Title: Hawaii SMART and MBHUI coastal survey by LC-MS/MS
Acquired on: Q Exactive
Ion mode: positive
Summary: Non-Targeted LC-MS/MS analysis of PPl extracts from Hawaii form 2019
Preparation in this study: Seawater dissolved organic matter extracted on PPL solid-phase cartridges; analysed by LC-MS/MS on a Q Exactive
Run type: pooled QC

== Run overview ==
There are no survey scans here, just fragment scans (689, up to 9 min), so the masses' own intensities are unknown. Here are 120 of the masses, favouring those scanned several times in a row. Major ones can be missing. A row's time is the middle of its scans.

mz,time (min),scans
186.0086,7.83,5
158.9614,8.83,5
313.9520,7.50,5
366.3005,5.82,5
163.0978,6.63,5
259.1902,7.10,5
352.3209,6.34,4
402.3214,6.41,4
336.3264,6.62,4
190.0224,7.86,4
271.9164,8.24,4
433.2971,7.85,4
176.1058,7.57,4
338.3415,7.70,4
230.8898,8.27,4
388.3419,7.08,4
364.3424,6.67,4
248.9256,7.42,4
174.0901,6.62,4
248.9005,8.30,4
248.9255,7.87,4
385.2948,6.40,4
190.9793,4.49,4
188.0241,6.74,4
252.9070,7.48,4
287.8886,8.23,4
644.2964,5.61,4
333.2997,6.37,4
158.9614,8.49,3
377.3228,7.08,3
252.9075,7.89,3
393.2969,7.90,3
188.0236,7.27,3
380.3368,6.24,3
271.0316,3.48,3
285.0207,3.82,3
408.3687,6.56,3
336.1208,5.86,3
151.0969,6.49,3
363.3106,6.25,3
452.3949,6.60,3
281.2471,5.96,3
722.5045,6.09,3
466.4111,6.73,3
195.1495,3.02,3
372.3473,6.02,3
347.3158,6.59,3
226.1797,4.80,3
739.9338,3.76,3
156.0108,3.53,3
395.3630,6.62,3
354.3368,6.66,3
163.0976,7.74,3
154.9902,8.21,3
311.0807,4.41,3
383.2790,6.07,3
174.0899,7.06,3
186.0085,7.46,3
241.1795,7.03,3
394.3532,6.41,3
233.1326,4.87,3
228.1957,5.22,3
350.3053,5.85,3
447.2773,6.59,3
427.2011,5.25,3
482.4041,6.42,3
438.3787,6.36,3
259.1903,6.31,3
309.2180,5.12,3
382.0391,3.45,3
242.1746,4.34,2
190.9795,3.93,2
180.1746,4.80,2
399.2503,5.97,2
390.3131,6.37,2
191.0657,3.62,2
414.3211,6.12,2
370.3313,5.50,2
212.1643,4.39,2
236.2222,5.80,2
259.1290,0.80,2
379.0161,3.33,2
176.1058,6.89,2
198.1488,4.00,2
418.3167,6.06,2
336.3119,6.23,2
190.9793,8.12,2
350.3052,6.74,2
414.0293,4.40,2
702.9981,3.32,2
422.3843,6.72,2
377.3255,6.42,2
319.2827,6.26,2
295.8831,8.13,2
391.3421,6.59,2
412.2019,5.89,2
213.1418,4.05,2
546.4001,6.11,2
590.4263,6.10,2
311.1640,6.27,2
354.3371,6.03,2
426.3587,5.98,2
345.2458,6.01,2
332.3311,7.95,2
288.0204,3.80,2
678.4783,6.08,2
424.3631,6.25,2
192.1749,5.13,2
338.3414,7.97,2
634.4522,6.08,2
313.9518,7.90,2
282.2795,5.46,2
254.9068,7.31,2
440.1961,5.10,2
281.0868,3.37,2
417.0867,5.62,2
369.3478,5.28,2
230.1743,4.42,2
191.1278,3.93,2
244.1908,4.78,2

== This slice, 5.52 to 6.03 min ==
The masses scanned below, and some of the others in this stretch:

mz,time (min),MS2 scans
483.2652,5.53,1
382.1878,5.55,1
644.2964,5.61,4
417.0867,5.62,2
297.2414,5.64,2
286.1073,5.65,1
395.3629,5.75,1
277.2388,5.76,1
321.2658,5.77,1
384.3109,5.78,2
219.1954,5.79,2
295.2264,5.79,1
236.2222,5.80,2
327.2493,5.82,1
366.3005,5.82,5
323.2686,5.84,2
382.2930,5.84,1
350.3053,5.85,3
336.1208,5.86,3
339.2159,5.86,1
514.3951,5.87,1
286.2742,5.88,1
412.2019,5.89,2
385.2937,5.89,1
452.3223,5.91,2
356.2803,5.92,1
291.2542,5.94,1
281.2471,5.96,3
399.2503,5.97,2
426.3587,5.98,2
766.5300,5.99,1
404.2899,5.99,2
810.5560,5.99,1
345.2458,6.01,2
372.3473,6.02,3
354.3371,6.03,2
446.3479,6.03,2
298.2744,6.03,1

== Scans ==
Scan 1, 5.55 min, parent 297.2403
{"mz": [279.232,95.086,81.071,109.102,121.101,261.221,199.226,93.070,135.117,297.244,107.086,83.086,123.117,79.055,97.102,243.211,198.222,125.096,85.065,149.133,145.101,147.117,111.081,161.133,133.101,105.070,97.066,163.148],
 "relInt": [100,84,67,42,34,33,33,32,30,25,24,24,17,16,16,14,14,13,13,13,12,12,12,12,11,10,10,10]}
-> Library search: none. No formula scored well. Precursor loses H2O to 279.232, 2 H2O to 261.221. By mass alone: 97.102 C7H13+, 97.066 C6H9O+, 95.086 C7H11+, 93.070 C7H9+, 85.065 C5H9O+, 83.086 C6H11+, 81.071 C6H9+, 79.055 C6H7+.

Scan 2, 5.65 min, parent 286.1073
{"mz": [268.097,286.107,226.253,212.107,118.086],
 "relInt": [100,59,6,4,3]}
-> Ion formula C16H16NO4+; adduct and structure open.
Peak assignments:
  212.107 C14H14NO+ (loss of C2H2O3)
  268.097 C16H14NO3+ (loss of H2O)
  286.107 precursor

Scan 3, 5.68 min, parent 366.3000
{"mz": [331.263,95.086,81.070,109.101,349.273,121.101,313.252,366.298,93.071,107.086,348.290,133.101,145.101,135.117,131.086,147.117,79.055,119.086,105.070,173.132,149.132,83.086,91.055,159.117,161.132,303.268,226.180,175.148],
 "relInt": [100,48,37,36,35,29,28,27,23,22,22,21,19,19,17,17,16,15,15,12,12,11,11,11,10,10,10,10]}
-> Ion formula C22H40NO3+; adduct and structure open.
Peak assignments:
  79.055 C6H7+
  81.070 C6H9+
  83.086 C6H11+
  91.055 C7H7+
  93.071 C7H9+
  95.086 C7H11+
  105.070 C8H9+
  107.086 C8H11+
  109.101 C8H13+
  119.086 C9H11+
  121.101 C9H13+
  131.086 C10H11+
  133.101 C10H13+
  135.117 C10H15+
  145.101 C11H13+
  147.117 C11H15+
  149.132 C11H17+
  159.117 C12H15+
  173.132 C13H17+
  175.148 C13H19+ (loss of C9H21NO3)
  226.180 C13H24NO2+ (loss of C9H16O)
  331.263 C22H35O2+ (loss of H2O + NH3)
  348.290 C22H38NO2+ (loss of H2O)
  366.298 precursor

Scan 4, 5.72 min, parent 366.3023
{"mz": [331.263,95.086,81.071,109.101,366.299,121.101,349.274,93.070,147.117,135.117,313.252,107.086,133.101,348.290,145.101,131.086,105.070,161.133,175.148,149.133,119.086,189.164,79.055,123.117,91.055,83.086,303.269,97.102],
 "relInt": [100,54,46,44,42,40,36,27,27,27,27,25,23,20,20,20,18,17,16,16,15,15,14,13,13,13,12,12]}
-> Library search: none. No formula scored well. By mass alone: 161.133 C12H17+, 149.133 C11H17+, 147.117 C11H15+, 145.101 C11H13+, 135.117 C10H15+, 133.101 C10H13+, 131.086 C10H11+, 123.117 C9H15+, 121.101 C9H13+, 119.086 C9H11+, 109.101 C8H13+, 107.086 C8H11+, 105.070 C8H9+, 97.102 C7H13+, 95.086 C7H11+, 93.070 C7H9+, 91.055 C7H7+, 83.086 C6H11+, 81.071 C6H9+, 79.055 C6H7+.

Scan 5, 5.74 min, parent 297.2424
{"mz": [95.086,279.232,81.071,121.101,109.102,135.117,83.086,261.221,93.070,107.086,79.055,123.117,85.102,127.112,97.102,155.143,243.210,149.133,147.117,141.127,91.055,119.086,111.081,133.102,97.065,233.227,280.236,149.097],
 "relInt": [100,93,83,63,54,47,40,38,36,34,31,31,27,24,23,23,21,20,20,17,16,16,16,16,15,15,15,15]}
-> Ion formula C18H33O3+; adduct and structure open.
Peak assignments:
  79.055 C6H7+
  81.071 C6H9+
  83.086 C6H11+
  85.102 C6H13+
  91.055 C7H7+
  93.070 C7H9+
  95.086 C7H11+
  97.065 C6H9O+
  97.102 C7H13+
  107.086 C8H11+ (loss of C10H22O3)
  109.102 C8H13+ (loss of C10H20O3)
  111.081 C7H11O+ (loss of C11H22O2)
  119.086 C9H11+
  121.101 C9H13+ (loss of C9H20O3)
  123.117 C9H15+ (loss of C9H18O3)
  127.112 C8H15O+ (loss of C10H18O2)
  133.102 C10H13+
  135.117 C10H15+ (loss of C8H18O3)
  141.127 C9H17O+ (loss of C9H16O2)
  147.117 C11H15+
  149.097 C10H13O+
  149.133 C11H17+ (loss of C7H16O3)
  155.143 C10H19O+ (loss of C8H14O2)
  233.227 C17H29+ (loss of CH2O2 + H2O)
  261.221 C18H29O+ (loss of 2 H2O)

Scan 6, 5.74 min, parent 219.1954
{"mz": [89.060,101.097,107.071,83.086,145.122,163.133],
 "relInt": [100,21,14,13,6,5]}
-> Ion formula C12H27O3+; adduct and structure open. Class: Organooxygen compounds.
Peak assignments:
  83.086 C6H11+
  101.097 C6H13O+ (loss of C6H14O2)
  107.071 C4H11O3+ (loss of C8H16)
  145.122 C8H17O2+ (loss of C4H10O)
  163.133 C8H19O3+ (loss of C4H8)

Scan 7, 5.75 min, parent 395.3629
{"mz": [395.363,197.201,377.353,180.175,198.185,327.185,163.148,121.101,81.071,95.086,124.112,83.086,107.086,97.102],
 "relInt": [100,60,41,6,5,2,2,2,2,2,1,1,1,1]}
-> Tentative composition C24H47N2O2+.
Peak assignments:
  180.175 C12H22N+
  197.201 C12H25N2+ (loss of C12H22O2)
  198.185 C12H24NO+ (loss of C12H23NO)
  377.353 C24H45N2O+ (loss of H2O)
  395.363 precursor

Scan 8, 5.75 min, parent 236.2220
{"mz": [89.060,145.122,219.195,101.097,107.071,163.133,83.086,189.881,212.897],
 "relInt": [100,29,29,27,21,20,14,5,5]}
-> [M+NH4]+ of C12H26O3, probably 1-[2-(2-butoxyethoxy)ethoxy]butane, CCCCOCCOCCOCCCC.
Ranked candidates for C12H26O3 [M+NH4]+:
  1-[2-(2-butoxyethoxy)ethoxy]butane, CCCCOCCOCCOCCCC, p=0.80
  not listed, p=0.20
Peak assignments:
  83.086 C6H11+
  101.097 C6H13O+ (*CCOCCCC)
  107.071 C4H11O3+ (loss of C8H19N)
  163.133 C8H19O3+ (*OCCOCCOCCCC)
  219.195 C12H27O3+ (loss of NH3)

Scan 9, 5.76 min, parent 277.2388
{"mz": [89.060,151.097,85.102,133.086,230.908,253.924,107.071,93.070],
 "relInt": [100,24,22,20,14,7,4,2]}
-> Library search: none. No formula scored well. By mass alone: 133.086 C6H13O3+, 89.060 C4H9O2+, 85.102 C6H13+.

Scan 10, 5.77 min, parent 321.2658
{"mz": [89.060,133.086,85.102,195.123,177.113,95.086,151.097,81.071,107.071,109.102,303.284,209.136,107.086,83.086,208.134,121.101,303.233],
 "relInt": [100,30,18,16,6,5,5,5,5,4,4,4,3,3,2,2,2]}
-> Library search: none. No formula scored well. By mass alone: 151.097 C6H15O4+, 95.086 C7H11+, 89.060 C4H9O2+, 85.102 C6H13+.

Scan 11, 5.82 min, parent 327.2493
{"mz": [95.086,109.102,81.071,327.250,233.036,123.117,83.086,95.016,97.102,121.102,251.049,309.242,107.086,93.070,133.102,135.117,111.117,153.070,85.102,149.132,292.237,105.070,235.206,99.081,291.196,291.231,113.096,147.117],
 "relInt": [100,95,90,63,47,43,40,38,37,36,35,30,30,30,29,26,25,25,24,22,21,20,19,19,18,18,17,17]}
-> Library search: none. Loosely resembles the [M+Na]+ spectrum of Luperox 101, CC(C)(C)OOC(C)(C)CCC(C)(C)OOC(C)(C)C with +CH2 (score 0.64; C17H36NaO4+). No formula scored well. By mass alone: 123.117 C9H15+, 121.102 C9H13+, 113.096 C7H13O+, 111.117 C8H15+, 109.102 C8H13+, 107.086 C8H11+, 105.070 C8H9+, 97.102 C7H13+, 95.086 C7H11+, 93.070 C7H9+, 85.102 C6H13+, 83.086 C6H11+, 81.071 C6H9+.

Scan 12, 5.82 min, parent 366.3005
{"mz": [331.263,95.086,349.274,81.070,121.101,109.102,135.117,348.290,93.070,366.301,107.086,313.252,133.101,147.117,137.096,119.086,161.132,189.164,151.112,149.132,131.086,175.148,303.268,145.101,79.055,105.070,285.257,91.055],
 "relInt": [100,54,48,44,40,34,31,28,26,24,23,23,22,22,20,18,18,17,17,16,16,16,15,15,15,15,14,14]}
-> Ion formula C22H40NO3+; adduct and structure open.
Peak assignments:
  79.055 C6H7+
  81.070 C6H9+
  91.055 C7H7+
  93.070 C7H9+
  95.086 C7H11+
  105.070 C8H9+
  107.086 C8H11+
  109.102 C8H13+
  119.086 C9H11+
  121.101 C9H13+
  131.086 C10H11+
  133.101 C10H13+
  135.117 C10H15+
  137.096 C9H13O+
  145.101 C11H13+
  147.117 C11H15+
  149.132 C11H17+
  151.112 C10H15O+
  161.132 C12H17+
  175.148 C13H19+ (loss of C9H21NO3)
  189.164 C14H21+ (loss of C8H19NO3)
  348.290 C22H38NO2+ (loss of H2O)
  349.274 C22H37O3+ (loss of NH3)
  366.301 precursor

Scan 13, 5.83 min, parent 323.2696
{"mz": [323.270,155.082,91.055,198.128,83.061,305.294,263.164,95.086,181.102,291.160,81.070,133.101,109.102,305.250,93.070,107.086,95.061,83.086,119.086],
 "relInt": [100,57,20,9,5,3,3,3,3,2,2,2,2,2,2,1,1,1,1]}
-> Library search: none. Formula candidates: C19H35N2O2+, score 0.44. By mass alone: 155.082 C7H11N2O2+, 91.055 C7H7+, 83.061 C4H7N2+.

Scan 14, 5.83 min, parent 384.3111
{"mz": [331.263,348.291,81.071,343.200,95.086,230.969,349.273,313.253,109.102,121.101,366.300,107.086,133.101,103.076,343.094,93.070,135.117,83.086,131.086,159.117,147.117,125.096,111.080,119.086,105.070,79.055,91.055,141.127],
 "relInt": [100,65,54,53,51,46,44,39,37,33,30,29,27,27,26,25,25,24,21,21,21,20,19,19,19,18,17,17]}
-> Ion formula C22H42NO4+; adduct and structure open.
Peak assignments:
  79.055 C6H7+
  81.071 C6H9+
  83.086 C6H11+
  91.055 C7H7+
  93.070 C7H9+
  95.086 C7H11+
  103.076 C5H11O2+
  105.070 C8H9+
  107.086 C8H11+
  109.102 C8H13+
  111.080 C7H11O+
  119.086 C9H11+
  121.101 C9H13+
  125.096 C8H13O+
  131.086 C10H11+
  133.101 C10H13+
  135.117 C10H15+
  141.127 C9H17O+
  147.117 C11H15+
  159.117 C12H15+
  313.253 C22H33O+
  348.291 C22H38NO2+ (loss of 2 H2O)
  366.300 C22H40NO3+ (loss of H2O)

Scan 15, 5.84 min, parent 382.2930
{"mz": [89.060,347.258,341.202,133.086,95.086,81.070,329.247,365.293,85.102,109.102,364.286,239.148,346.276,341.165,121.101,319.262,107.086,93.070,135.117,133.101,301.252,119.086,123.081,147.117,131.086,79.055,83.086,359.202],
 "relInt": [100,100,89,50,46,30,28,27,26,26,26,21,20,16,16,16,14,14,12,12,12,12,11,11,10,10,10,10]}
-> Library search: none. No formula scored well. Precursor loses H2O + NH3 to 347.258. By mass alone: 147.117 C11H15+, 135.117 C10H15+, 133.101 C10H13+, 133.086 C6H13O3+, 131.086 C10H11+, 123.081 C8H11O+, 121.101 C9H13+, 119.086 C9H11+, 109.102 C8H13+, 107.086 C8H11+, 95.086 C7H11+, 93.070 C7H9+, 89.060 C4H9O2+, 85.102 C6H13+, 83.086 C6H11+, 81.070 C6H9+, 79.055 C6H7+.

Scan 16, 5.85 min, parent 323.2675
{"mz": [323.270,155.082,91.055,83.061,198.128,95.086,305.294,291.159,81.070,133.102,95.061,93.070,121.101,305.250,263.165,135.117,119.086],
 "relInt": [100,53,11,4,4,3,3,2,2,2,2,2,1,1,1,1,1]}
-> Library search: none. No formula scored well. By mass alone: 155.082 C7H11N2O2+, 95.086 C7H11+, 91.055 C7H7+, 83.061 C4H7N2+.

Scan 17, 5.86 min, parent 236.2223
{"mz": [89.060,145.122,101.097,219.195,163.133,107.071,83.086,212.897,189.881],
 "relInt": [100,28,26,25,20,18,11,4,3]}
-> [M+NH4]+ of C12H26O3, probably 1-[2-(2-butoxyethoxy)ethoxy]butane, CCCCOCCOCCOCCCC. Class: Organooxygen compounds.
Ranked candidates for C12H26O3 [M+NH4]+:
  1-[2-(2-butoxyethoxy)ethoxy]butane, CCCCOCCOCCOCCCC, p=0.80
  not listed, p=0.20
Peak assignments:
  83.086 C6H11+
  101.097 C6H13O+ (*CCOCCCC)
  107.071 C4H11O3+ (loss of C8H19N)
  163.133 C8H19O3+ (*OCCOCCOCCCC)
  219.195 C12H27O3+ (loss of NH3)

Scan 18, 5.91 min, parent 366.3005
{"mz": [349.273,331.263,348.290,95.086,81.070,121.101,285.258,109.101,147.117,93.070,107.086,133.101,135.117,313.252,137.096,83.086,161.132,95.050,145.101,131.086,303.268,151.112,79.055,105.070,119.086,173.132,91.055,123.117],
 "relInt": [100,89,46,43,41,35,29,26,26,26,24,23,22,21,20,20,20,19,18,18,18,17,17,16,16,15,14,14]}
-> Ion formula C22H40NO3+; adduct and structure open.
Peak assignments:
  79.055 C6H7+
  81.070 C6H9+
  83.086 C6H11+
  91.055 C7H7+
  93.070 C7H9+
  95.050 C6H7O+
  95.086 C7H11+
  105.070 C8H9+
  107.086 C8H11+
  109.101 C8H13+
  119.086 C9H11+
  121.101 C9H13+
  123.117 C9H15+
  131.086 C10H11+
  133.101 C10H13+
  135.117 C10H15+
  137.096 C9H13O+
  145.101 C11H13+
  147.117 C11H15+
  151.112 C10H15O+
  161.132 C12H17+
  173.132 C13H17+
  285.258 C21H33+
  348.290 C22H38NO2+ (loss of H2O)

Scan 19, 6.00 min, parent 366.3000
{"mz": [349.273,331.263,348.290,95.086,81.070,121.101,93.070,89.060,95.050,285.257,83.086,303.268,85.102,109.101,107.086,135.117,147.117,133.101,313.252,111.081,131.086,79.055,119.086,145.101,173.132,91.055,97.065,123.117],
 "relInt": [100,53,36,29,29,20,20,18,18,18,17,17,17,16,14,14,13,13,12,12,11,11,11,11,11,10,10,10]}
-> Ion formula C22H40NO3+; adduct and structure open.
Peak assignments:
  79.055 C6H7+
  81.070 C6H9+
  83.086 C6H11+
  85.102 C6H13+
  91.055 C7H7+
  93.070 C7H9+
  95.050 C6H7O+
  95.086 C7H11+
  97.065 C6H9O+
  107.086 C8H11+
  109.101 C8H13+
  111.081 C7H11O+
  119.086 C9H11+
  121.101 C9H13+
  123.117 C9H15+
  131.086 C10H11+
  133.101 C10H13+
  135.117 C10H15+
  145.101 C11H13+
  147.117 C11H15+
  173.132 C13H17+
  285.257 C21H33+
  348.290 C22H38NO2+ (loss of H2O)

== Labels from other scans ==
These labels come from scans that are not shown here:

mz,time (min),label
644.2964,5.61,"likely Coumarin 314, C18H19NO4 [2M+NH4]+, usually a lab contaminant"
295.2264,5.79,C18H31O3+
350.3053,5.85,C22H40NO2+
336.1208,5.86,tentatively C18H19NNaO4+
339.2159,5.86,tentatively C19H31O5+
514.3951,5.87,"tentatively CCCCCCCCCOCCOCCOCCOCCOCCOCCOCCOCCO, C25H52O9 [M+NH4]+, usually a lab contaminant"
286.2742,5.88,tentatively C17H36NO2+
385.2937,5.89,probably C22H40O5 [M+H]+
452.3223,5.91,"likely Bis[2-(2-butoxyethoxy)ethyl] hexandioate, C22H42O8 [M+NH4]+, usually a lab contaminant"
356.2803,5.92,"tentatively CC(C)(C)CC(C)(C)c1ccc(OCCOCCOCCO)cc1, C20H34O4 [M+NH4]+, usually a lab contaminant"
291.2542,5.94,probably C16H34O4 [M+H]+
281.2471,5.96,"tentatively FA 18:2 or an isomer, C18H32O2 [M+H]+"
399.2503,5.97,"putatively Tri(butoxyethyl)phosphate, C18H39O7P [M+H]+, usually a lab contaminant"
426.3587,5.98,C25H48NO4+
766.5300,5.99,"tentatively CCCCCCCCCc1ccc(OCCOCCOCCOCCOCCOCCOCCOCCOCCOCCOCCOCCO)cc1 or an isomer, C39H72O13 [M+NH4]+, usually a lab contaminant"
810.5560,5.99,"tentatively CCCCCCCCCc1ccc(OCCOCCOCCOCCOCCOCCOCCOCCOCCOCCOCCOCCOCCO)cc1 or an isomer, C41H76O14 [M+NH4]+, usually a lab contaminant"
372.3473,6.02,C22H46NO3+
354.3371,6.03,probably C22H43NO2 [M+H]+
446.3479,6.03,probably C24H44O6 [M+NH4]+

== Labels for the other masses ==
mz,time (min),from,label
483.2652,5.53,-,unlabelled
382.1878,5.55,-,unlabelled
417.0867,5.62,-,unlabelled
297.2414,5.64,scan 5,C18H33O3+
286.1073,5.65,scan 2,C16H16NO4+
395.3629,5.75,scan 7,tentatively C24H47N2O2+
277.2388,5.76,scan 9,unlabelled
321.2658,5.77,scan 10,unlabelled
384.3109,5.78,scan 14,C22H42NO4+
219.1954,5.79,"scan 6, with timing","probably [M+H]+ of the molecule that gives 236.2222 (likely 1-[2-(2-butoxyethoxy)ethoxy]butane), usually a lab contaminant"
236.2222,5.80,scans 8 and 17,"likely 1-[2-(2-butoxyethoxy)ethoxy]butane, C12H26O3 [M+NH4]+, usually a lab contaminant"
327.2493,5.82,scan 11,unlabelled
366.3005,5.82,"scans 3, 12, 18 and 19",C22H40NO3+
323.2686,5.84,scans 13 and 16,unlabelled
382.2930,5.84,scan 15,unlabelled
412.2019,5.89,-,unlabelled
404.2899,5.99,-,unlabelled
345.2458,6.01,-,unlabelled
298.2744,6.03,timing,probably [M+NH4]+ of the molecule that gives 281.2471 (tentatively FA 18:2 or an isomer)

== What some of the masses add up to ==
- At 5.80 min, 2 masses probably come from one molecule, likely 1-[2-(2-butoxyethoxy)ethoxy]butane (C12H26O3), usually a lab contaminant: 236.2222 [M+NH4]+ and 219.1954 [M+H]+.
- At 5.96 min, 2 masses probably come from one molecule, tentatively FA 18:2 or an isomer (C18H32O2): 281.2471 [M+H]+ and 298.2744 [M+NH4]+.